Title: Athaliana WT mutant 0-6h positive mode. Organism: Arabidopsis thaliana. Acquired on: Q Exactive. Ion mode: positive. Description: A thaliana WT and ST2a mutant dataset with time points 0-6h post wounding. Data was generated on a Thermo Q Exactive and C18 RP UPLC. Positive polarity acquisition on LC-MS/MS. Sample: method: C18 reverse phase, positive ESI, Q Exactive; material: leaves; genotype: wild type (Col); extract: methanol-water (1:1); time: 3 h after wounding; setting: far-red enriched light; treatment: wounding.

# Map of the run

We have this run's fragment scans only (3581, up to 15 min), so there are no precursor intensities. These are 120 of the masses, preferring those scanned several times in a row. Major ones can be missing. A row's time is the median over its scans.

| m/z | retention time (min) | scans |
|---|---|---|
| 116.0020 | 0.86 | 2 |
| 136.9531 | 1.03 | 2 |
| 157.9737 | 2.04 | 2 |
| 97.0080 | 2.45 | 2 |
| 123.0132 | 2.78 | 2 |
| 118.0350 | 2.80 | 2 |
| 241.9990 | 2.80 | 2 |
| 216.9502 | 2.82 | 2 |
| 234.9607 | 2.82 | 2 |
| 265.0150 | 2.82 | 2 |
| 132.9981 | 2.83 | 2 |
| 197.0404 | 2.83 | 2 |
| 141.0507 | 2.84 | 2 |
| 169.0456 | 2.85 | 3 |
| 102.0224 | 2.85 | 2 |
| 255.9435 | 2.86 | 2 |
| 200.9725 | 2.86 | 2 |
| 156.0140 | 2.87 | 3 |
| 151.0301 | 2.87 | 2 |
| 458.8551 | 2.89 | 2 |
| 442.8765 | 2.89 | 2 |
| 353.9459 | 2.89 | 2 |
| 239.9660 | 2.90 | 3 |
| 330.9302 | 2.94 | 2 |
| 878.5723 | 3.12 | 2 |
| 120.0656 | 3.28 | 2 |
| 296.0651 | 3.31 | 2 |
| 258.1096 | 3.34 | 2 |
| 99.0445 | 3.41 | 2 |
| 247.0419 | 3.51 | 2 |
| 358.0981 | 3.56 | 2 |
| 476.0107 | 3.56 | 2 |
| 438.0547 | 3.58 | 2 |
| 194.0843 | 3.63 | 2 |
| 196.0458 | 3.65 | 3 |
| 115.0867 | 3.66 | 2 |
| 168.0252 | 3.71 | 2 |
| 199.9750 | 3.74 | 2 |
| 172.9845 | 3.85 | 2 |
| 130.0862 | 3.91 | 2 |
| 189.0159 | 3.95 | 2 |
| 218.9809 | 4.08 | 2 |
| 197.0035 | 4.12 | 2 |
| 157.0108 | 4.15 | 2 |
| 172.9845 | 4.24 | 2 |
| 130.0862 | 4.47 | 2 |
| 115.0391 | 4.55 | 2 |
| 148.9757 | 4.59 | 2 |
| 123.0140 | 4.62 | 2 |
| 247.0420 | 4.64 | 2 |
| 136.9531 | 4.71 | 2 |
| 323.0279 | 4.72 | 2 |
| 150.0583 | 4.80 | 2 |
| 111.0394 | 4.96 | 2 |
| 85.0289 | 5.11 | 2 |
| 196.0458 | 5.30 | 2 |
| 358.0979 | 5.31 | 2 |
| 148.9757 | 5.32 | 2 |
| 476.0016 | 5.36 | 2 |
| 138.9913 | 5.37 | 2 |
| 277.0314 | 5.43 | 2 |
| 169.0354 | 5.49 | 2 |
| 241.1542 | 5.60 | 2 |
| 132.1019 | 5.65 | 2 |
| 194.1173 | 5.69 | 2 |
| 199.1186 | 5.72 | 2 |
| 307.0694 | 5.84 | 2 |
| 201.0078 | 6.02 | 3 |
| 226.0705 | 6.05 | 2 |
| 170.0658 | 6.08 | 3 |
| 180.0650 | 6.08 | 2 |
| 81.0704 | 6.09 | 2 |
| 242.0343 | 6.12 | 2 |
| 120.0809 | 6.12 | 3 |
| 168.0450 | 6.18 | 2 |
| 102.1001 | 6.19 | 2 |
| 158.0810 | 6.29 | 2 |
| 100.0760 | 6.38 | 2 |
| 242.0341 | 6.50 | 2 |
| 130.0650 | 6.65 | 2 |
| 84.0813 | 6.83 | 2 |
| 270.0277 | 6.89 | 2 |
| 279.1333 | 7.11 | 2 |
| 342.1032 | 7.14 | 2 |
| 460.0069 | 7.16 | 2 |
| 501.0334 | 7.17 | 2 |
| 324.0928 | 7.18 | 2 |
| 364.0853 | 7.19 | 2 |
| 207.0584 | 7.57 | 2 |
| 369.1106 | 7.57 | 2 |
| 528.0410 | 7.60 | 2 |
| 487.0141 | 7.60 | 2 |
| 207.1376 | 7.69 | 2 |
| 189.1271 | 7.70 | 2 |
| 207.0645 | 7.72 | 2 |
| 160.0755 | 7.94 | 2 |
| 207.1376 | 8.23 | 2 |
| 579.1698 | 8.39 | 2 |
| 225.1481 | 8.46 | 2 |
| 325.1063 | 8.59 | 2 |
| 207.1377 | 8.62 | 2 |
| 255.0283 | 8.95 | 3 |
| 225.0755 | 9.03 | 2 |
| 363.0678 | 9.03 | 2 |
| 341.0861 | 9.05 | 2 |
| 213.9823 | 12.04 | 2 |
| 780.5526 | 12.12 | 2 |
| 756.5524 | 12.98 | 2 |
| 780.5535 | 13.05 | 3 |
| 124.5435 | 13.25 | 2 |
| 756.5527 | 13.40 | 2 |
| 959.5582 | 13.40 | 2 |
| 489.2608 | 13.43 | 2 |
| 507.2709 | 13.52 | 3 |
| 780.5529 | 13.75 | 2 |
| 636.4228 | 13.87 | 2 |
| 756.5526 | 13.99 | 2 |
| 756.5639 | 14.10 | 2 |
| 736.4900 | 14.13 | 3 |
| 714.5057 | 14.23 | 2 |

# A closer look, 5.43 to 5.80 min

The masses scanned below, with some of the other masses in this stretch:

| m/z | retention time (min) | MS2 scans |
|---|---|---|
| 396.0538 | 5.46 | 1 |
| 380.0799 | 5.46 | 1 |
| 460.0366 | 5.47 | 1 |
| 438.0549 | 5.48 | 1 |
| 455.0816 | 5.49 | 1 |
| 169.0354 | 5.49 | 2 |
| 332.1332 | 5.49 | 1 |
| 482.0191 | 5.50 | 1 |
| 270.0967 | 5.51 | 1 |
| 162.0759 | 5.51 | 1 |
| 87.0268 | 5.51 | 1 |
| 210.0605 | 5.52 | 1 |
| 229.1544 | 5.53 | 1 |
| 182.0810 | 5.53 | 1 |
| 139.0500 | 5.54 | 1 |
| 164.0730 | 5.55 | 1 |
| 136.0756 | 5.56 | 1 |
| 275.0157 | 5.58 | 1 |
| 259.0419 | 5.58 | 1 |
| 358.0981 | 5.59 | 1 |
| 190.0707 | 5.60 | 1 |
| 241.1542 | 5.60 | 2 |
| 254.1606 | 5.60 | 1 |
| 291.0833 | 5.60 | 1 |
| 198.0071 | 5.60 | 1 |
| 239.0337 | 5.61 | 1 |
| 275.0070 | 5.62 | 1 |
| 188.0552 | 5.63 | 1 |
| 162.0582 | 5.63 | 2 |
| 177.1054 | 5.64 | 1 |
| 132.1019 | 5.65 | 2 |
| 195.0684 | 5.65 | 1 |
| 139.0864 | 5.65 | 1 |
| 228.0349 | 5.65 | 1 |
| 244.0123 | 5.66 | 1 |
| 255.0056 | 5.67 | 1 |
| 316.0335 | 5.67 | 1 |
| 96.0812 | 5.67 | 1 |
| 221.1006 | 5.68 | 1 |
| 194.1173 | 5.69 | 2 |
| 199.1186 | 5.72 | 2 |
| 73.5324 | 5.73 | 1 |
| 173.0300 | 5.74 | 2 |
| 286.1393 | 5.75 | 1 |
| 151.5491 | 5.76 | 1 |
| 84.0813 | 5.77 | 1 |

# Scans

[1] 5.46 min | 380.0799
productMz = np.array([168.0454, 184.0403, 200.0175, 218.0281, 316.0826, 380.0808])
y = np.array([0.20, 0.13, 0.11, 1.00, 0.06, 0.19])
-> Ion C12H23NNaO7S2+, likely [M+Na]+ of C12H23NO7S2; structure open. Likely class: Organooxygen compounds.
Candidates for C12H23NO7S2 [M+Na]+, with the chance of each: CS(=O)CCCCC(=NO)SC1OC(CO)C(O)C(O)C1O (47%) | not listed (53%)
Peak assignments: 316.0826 C11H19NNaO6S+ loss of CH4OS | 380.0808 C12H23NNaO7S2+ precursor

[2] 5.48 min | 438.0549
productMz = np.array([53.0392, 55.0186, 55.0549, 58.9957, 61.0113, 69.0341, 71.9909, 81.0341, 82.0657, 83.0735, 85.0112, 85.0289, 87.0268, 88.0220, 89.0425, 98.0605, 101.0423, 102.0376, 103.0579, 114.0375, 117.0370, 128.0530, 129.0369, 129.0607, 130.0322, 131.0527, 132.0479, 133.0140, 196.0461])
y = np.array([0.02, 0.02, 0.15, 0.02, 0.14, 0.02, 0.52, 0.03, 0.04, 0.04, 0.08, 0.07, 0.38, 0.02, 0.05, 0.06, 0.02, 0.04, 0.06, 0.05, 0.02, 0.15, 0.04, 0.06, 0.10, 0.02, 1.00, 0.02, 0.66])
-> Glucoraphanin, C12H23NO10S3, [M+H]+, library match (level 2). SMILES CS(=O)CCCCC(=NOS(=O)(=O)O)SC1OC(CO)C(O)C(O)C1O. Compound class: Organic oxygen compounds > Organooxygen compounds.
Peak assignments: 53.0392 C4H5+ | 55.0186 C3H3O+ | 55.0549 C4H7+ | 61.0113 C2H5S+ | 71.9909 C2H2NS+ | 81.0341 C5H5O+ | 82.0657 C5H8N+ | 85.0112 C4H5S+ | 85.0289 C4H5O2+ | 87.0268 C4H7S+ | 88.0220 C3H6NS+ | 89.0425 C4H9S+ | 98.0605 C5H8NO+ | 101.0423 C5H9S+ | 102.0376 C4H8NS+ | 103.0579 C5H11S+ | 114.0375 C5H8NS+ | 117.0370 C5H9OS+ | 128.0530 C6H10NS+ | 129.0369 C6H9OS+ | 130.0322 C5H8NOS+ | 131.0527 C6H11OS+ | 132.0479 C5H10NOS+

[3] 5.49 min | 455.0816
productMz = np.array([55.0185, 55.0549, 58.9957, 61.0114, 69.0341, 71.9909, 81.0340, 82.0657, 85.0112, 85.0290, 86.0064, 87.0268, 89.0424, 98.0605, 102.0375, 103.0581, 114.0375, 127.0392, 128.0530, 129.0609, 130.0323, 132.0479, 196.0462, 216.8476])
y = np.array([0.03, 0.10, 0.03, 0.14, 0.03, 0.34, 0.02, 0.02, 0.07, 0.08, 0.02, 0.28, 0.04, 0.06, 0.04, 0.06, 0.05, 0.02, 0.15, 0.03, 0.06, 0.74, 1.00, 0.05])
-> Comes out with scan 2, and together they fit one molecule, C12H23NO10S3, as [M+H]+ there and [M+NH4]+ here. [M+NH4]+, C12H23NO10S3, CS(=O)CCCCC(=NOS(=O)(=O)O)SC1OC(CO)C(O)C(O)C1O, Glucoraphanin [level 2].
Peak assignments: 55.0549 C4H7+ | 61.0114 C2H5S+ | 71.9909 C2H2NS+ | 81.0340 C5H5O+ | 82.0657 C5H8N+ | 85.0112 C4H5S+ | 85.0290 C4H5O2+ | 87.0268 C4H7S+ | 89.0424 C4H9S+ | 98.0605 C5H8NO+ | 102.0375 C4H8NS+ | 103.0581 C5H11S+ | 114.0375 C5H8NS+ | 127.0392 C6H7O3+ | 128.0530 C6H10NS+ | 130.0323 C5H8NOS+ | 132.0479 C5H10NOS+

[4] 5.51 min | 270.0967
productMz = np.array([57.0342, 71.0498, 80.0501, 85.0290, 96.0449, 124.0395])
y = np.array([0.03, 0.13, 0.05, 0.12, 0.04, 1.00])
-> The ion is C12H16NO6+.
Candidates for C12H15NO6 [M+H]+, with the chance of each: CC1OC([n+]2cccc(C(=O)[O-])c2)C(O)C(O)C1O (in silico) (14%) | CC1OC(OC(=O)c2cccnc2)C(O)C(O)C1O (7%) | not listed (79%)
Peak assignments: 71.0498 C4H7O+ | 80.0501 C5H6N+ | 85.0290 C4H5O2+ | 124.0395 C6H6NO2+

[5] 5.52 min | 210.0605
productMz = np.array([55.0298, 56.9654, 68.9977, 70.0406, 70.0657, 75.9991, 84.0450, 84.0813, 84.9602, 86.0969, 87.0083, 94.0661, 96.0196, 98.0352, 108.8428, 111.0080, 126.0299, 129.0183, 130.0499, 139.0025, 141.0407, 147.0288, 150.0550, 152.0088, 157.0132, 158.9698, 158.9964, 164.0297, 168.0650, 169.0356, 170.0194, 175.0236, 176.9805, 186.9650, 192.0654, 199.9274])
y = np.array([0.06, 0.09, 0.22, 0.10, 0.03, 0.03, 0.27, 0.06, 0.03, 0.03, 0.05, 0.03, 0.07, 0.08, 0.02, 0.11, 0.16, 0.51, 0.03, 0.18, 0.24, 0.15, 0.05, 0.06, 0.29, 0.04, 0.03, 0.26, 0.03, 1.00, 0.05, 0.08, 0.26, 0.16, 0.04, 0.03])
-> The ion is C6H12NO7+.
Peak assignments: 68.9977 C3HO2+ | 87.0083 C3H3O3+ | 111.0080 C5H3O3+ | 129.0183 C5H5O4+ | 141.0407 C3H9O6+ loss of C3H3NO | 147.0288 C5H7O5+ loss of CH5NO2 | 157.0132 C6H5O5+ loss of 2 H2O + NH3 | 169.0356 C4H9O7+ loss of C2H3N | 175.0236 C6H7O6+ loss of H2O + NH3

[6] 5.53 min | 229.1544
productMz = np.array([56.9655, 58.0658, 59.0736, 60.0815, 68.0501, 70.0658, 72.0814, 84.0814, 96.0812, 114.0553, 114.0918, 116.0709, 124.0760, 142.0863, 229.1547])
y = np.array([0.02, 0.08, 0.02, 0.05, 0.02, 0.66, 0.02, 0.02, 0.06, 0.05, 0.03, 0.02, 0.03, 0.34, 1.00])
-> The ion is C11H21N2O3+. Likely class: Carboxylic acids and derivatives.
Peak assignments: 58.0658 C3H8N+ | 60.0815 C3H10N+ | 70.0658 C4H8N+ | 96.0812 C6H10N+ | 114.0553 C5H8NO2+ | 114.0918 C6H12NO+ | 124.0760 C7H10NO+ | 142.0863 C7H12NO2+ loss of C4H9NO | 229.1547 C11H21N2O3+ precursor

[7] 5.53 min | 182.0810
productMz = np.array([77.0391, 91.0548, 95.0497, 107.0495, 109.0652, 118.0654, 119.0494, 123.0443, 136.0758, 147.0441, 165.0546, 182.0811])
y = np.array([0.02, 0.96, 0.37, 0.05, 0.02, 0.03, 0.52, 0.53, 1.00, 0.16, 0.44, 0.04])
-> Tyrosine, C9H11NO3, [M+H]+, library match (level 2). SMILES NC(Cc1ccc(O)cc1)C(=O)O. Belongs to Carboxylic acids and derivatives.
Peak assignments: 77.0391 C6H5+ phenyl | 91.0548 C7H7+ benzyl/tropylium | 95.0497 C6H7O+ (*c1ccc(O)cc1) | 107.0495 C7H7O+ hydroxybenzyl | 109.0652 C7H9O+ (*Cc1ccc(O)cc1) | 118.0654 C8H8N+ loss of CH2O2 + H2O | 119.0494 C8H7O+ loss of CH5NO2 | 123.0443 C7H7O2+ loss of C2H5NO | 136.0758 C8H10NO+ tyrosine immonium | 147.0441 C9H7O2+ loss of H2O + NH3 | 165.0546 C9H9O3+ loss of NH3 | 182.0811 C9H12NO3+ precursor

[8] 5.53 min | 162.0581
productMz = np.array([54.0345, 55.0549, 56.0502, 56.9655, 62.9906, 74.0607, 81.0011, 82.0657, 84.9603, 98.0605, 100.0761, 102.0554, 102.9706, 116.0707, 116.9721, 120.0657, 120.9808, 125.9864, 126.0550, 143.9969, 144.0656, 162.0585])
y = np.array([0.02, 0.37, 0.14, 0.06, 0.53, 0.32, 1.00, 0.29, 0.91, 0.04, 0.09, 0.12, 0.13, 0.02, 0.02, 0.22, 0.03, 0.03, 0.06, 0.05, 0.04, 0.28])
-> Ion C6H12NO2S+, likely [M+H]+ of C6H11NO2S; structure open. Likely class: Sulfonyls.
Peak assignments: 55.0549 C4H7+ | 56.0502 C3H6N+ | 62.9906 CH3OS+ loss of C5H9NO | 74.0607 C3H8NO+ loss of C3H4OS | 81.0011 CH5O2S+ loss of C5H7N | 82.0657 C5H8N+ loss of CH4O2S | 100.0761 C5H10NO+ loss of CH2OS | 102.0554 C4H8NO2+ loss of C2H4S | 126.0550 C6H8NO2+ | 162.0585 C6H12NO2S+ precursor

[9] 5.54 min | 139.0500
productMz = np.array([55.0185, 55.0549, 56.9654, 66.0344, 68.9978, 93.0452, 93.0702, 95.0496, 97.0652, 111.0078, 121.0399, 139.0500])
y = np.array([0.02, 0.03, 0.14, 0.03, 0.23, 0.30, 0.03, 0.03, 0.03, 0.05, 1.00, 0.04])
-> Tentatively Urocanic acid, O=C(O)C=Cc1cnc[nH]1 (C6H6N2O2, [M+H]+).
Candidates for C6H6N2O2 [M+H]+, with the chance of each: Urocanic acid, O=C(O)C=Cc1cnc[nH]1 (67%) | 2-(1H-pyrimidin-6-ylidene)acetic acid, O=C(O)C=C1C=CN=CN1 (8%) | not listed (25%)
Peak assignments: 68.9978 C3HO2+ loss of C3H6N2 | 93.0452 C5H5N2+ loss of CH2O2 | 121.0399 C6H5N2O+ loss of H2O | 139.0500 C6H7N2O2+ precursor

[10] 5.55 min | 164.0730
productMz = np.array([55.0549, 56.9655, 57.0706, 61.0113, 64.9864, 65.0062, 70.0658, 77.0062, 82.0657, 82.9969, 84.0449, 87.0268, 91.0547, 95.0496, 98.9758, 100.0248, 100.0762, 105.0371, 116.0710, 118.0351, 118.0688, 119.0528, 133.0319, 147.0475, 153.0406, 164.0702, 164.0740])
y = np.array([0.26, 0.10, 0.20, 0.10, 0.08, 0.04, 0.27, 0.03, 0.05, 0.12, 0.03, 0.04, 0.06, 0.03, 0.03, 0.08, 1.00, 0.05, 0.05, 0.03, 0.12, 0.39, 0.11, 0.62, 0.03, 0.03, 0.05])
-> The ion is C6H14NO2S+.
Peak assignments: 55.0549 C4H7+ | 57.0706 C4H9+ | 61.0113 C2H5S+ | 65.0062 CH5OS+ loss of C5H9NO | 70.0658 C4H8N+ loss of C2H6O2S | 82.0657 C5H8N+ | 100.0762 C5H10NO+ loss of CH4OS | 105.0371 C4H9OS+ loss of C2H5NO | 116.0710 C5H10NO2+ loss of CH4S | 118.0688 C5H12NS+ loss of CH2O2 | 119.0528 C5H11OS+ loss of CH3NO | 133.0319 C5H9O2S+ loss of CH5N | 147.0475 C6H11O2S+ loss of NH3 | 164.0740 C6H14NO2S+ precursor

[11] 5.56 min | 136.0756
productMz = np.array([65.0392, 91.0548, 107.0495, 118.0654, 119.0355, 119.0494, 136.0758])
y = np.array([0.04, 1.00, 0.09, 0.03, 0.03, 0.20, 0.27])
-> The ion is C8H10NO+. May be an in-source fragment.
Peak assignments: 91.0548 C7H7+ loss of CH3NO | 107.0495 C7H7O+ loss of CH3N | 119.0494 C8H7O+ loss of NH3 | 136.0758 C8H10NO+ precursor

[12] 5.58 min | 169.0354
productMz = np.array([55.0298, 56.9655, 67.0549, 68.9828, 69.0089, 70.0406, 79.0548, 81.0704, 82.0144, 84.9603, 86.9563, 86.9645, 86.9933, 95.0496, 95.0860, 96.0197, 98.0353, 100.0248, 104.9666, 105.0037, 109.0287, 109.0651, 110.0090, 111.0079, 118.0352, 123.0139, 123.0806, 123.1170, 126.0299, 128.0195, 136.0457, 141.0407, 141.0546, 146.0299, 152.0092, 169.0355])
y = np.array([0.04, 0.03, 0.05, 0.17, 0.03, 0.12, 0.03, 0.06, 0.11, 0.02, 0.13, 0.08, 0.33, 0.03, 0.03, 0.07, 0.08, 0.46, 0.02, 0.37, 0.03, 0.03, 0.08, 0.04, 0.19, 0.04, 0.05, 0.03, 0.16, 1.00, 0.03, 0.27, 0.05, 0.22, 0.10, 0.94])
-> The ion is C5H5N4O3+. Some main peaks are unassigned, so the spectrum may be mixed.

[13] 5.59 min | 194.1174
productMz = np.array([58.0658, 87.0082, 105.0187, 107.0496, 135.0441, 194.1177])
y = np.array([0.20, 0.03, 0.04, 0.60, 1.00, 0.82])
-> Tentatively (4-carboxyphenyl)methyl-trimethylazanium, C[N+](C)(C)Cc1ccc(C(=O)O)cc1 (C11H16NO2, [M]+).
Candidates for C11H16NO2 [M]+, with the chance of each: (4-carboxyphenyl)methyl-trimethylazanium, C[N+](C)(C)Cc1ccc(C(=O)O)cc1 (56%) | (3-carboxyphenyl)methyl-trimethylazanium, C[N+](C)(C)Cc1cccc(C(=O)O)c1 (6%) | not listed (38%)
Peak assignments: 58.0658 C3H8N+ | 107.0496 C7H7O+ loss of C4H9NO | 135.0441 C8H7O2+ loss of C3H9N | 194.1177 C11H16NO2+ precursor

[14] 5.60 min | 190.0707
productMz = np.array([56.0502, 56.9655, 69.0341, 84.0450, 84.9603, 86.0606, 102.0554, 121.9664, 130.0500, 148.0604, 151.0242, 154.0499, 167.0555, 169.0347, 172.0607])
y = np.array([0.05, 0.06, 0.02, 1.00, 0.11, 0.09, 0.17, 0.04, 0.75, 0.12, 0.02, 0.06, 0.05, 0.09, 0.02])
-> Likely N-acetyl-dl-glutamic acid, CC(=O)NC(CCC(=O)O)C(=O)O (C7H11NO5, [M+H]+). Likely class: Carboxylic acids and derivatives.
Candidates for C7H11NO5 [M+H]+, with the chance of each: N-acetyl-dl-glutamic acid, CC(=O)NC(CCC(=O)O)C(=O)O (84%) | not listed (16%)
Peak assignments: 56.0502 C3H6N+ | 84.0450 C4H6NO+ | 86.0606 C4H8NO+ | 102.0554 C4H8NO2+ loss of C3H4O3 | 130.0500 C5H8NO3+ (*CC(NC(C)=O)C(=O)O) | 148.0604 C5H10NO4+ loss of C2H2O | 154.0499 C7H8NO3+ loss of 2 H2O

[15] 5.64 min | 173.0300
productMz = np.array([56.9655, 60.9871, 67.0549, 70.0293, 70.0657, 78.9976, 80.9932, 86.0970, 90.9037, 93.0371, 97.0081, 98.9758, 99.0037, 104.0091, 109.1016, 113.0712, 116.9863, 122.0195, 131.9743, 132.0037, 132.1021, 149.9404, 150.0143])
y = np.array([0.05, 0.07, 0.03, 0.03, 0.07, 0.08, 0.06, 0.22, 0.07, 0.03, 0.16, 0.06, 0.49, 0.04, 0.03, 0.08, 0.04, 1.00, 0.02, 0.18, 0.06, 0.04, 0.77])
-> No confident formula. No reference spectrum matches.

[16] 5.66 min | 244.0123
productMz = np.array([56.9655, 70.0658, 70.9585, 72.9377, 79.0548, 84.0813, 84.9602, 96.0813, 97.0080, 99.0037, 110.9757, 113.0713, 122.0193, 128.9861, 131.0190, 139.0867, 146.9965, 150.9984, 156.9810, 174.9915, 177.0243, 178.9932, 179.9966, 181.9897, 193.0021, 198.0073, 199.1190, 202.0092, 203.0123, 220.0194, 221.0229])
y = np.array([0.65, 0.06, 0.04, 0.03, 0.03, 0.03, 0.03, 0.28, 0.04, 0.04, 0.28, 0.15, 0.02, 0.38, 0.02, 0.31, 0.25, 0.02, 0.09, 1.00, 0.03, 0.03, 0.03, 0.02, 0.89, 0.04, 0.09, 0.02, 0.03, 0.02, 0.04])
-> Probably not a sample metabolite as such: calcium adduct ion, CaC7H10NO6+.

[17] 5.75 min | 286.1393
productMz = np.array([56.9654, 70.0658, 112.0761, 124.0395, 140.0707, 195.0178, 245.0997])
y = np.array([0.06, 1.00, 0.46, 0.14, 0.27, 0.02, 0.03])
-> Ion C12H20N3O5+, likely [M+H]+ of C12H19N3O5; structure open.
Candidates for C12H19N3O5 [M+H]+, with the chance of each: CC(=O)N1CCCC1C(=O)NC(CCC(N)=O)C(=O)O (in silico) (15%) | not listed (85%)
Peak assignments: 70.0658 C4H8N+ | 112.0761 C6H10NO+ | 124.0395 C6H6NO2+ | 140.0707 C7H10NO2+

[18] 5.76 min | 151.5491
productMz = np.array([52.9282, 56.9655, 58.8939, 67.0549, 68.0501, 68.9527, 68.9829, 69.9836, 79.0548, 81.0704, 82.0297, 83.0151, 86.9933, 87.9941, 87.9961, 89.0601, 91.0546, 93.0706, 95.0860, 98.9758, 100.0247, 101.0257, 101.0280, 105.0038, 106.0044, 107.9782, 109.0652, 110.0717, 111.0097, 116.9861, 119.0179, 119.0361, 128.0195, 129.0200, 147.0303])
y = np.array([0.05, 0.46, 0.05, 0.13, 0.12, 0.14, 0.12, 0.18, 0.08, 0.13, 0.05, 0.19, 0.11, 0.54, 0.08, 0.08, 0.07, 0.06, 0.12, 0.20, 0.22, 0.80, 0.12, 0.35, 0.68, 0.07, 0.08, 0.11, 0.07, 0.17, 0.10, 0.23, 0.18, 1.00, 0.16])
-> No confident formula. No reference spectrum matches.

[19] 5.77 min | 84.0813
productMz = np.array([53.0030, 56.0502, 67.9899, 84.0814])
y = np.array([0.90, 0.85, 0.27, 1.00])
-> Tentative composition C5H10N+.

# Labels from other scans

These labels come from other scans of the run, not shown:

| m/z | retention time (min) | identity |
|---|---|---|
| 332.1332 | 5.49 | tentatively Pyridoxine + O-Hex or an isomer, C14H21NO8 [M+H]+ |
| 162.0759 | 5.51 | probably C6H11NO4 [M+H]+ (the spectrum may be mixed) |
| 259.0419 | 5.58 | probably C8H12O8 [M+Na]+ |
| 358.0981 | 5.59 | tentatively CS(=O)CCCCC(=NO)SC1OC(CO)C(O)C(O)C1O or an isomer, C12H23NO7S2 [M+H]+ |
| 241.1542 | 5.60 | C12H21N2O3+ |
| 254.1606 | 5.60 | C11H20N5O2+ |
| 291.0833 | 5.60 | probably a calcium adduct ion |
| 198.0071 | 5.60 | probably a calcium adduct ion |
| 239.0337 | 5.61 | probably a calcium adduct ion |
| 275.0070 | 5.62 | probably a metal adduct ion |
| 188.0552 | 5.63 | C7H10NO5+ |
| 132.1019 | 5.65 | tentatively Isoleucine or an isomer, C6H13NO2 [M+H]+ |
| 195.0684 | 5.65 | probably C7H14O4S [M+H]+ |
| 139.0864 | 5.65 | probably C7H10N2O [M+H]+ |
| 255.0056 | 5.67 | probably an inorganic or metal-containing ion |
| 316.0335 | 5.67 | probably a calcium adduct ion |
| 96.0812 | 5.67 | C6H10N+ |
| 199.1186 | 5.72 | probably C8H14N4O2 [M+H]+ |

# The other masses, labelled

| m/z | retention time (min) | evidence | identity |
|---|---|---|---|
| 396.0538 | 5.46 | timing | probably [M+K]+ of the molecule that gives 380.0799 (C12H23NO7S2) |
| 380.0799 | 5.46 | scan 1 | probably C12H23NO7S2 [M+Na]+ |
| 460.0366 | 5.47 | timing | probably [M+Na]+ of the molecule that gives 438.0549 (putatively Glucoraphanin) |
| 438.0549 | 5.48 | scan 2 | putatively Glucoraphanin, C12H23NO10S3 [M+H]+ |
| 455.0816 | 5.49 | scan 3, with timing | probably [M+NH4]+ of the molecule that gives 438.0549 (putatively Glucoraphanin) |
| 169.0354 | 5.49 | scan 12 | probably C5H5N4O3+ (the spectrum may be mixed) |
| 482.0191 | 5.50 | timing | probably [M+2Na-H]+ of the molecule that gives 438.0549 (putatively Glucoraphanin) |
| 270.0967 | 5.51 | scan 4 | C12H16NO6+ |
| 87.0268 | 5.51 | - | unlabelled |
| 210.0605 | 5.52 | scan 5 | C6H12NO7+ |
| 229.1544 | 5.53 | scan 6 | C11H21N2O3+ |
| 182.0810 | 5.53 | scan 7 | putatively Tyrosine, C9H11NO3 [M+H]+ |
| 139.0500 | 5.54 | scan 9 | tentatively Urocanic acid, C6H6N2O2 [M+H]+ |
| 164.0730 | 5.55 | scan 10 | C6H14NO2S+ |
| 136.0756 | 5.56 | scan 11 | C8H10NO+ |
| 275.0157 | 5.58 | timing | probably [M+K]+ of the molecule that gives 259.0419 (C8H12O8) |
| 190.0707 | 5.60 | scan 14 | likely N-acetyl-dl-glutamic acid, C7H11NO5 [M+H]+ |
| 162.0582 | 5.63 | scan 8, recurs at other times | probably C6H11NO2S [M+H]+ (perhaps background, or a peak's tail) |
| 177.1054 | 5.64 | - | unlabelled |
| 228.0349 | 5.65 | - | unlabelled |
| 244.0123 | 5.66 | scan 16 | probably a calcium adduct ion |
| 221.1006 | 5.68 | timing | probably [M+Na]+ of the molecule that gives 199.1186 (C8H14N4O2) |
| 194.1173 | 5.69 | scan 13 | tentatively (4-carboxyphenyl)methyl-trimethylazanium, C11H16NO2 [M]+, usually a lab contaminant |
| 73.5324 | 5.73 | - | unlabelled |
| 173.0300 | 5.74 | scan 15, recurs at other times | unlabelled (perhaps background, or a peak's tail) |
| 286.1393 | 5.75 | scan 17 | probably C12H19N3O5 [M+H]+ |
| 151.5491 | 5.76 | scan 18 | unlabelled |
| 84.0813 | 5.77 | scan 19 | tentatively C5H10N+ |

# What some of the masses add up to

- At 5.46 min, 2 masses probably come from one molecule, C12H23NO7S2: 380.0799 [M+Na]+ and 396.0538 [M+K]+.
- At 5.48 min, 4 masses probably come from one molecule, putatively Glucoraphanin (C12H23NO10S3): 438.0549 [M+H]+, 460.0366 [M+Na]+, 455.0816 [M+NH4]+ and 482.0191 [M+2Na-H]+.
- At 5.58 min, 2 masses probably come from one molecule, C8H12O8: 259.0419 [M+Na]+ and 275.0157 [M+K]+.
- At 5.72 min, 2 masses probably come from one molecule, C8H14N4O2: 199.1186 [M+H]+ and 221.1006 [M+Na]+.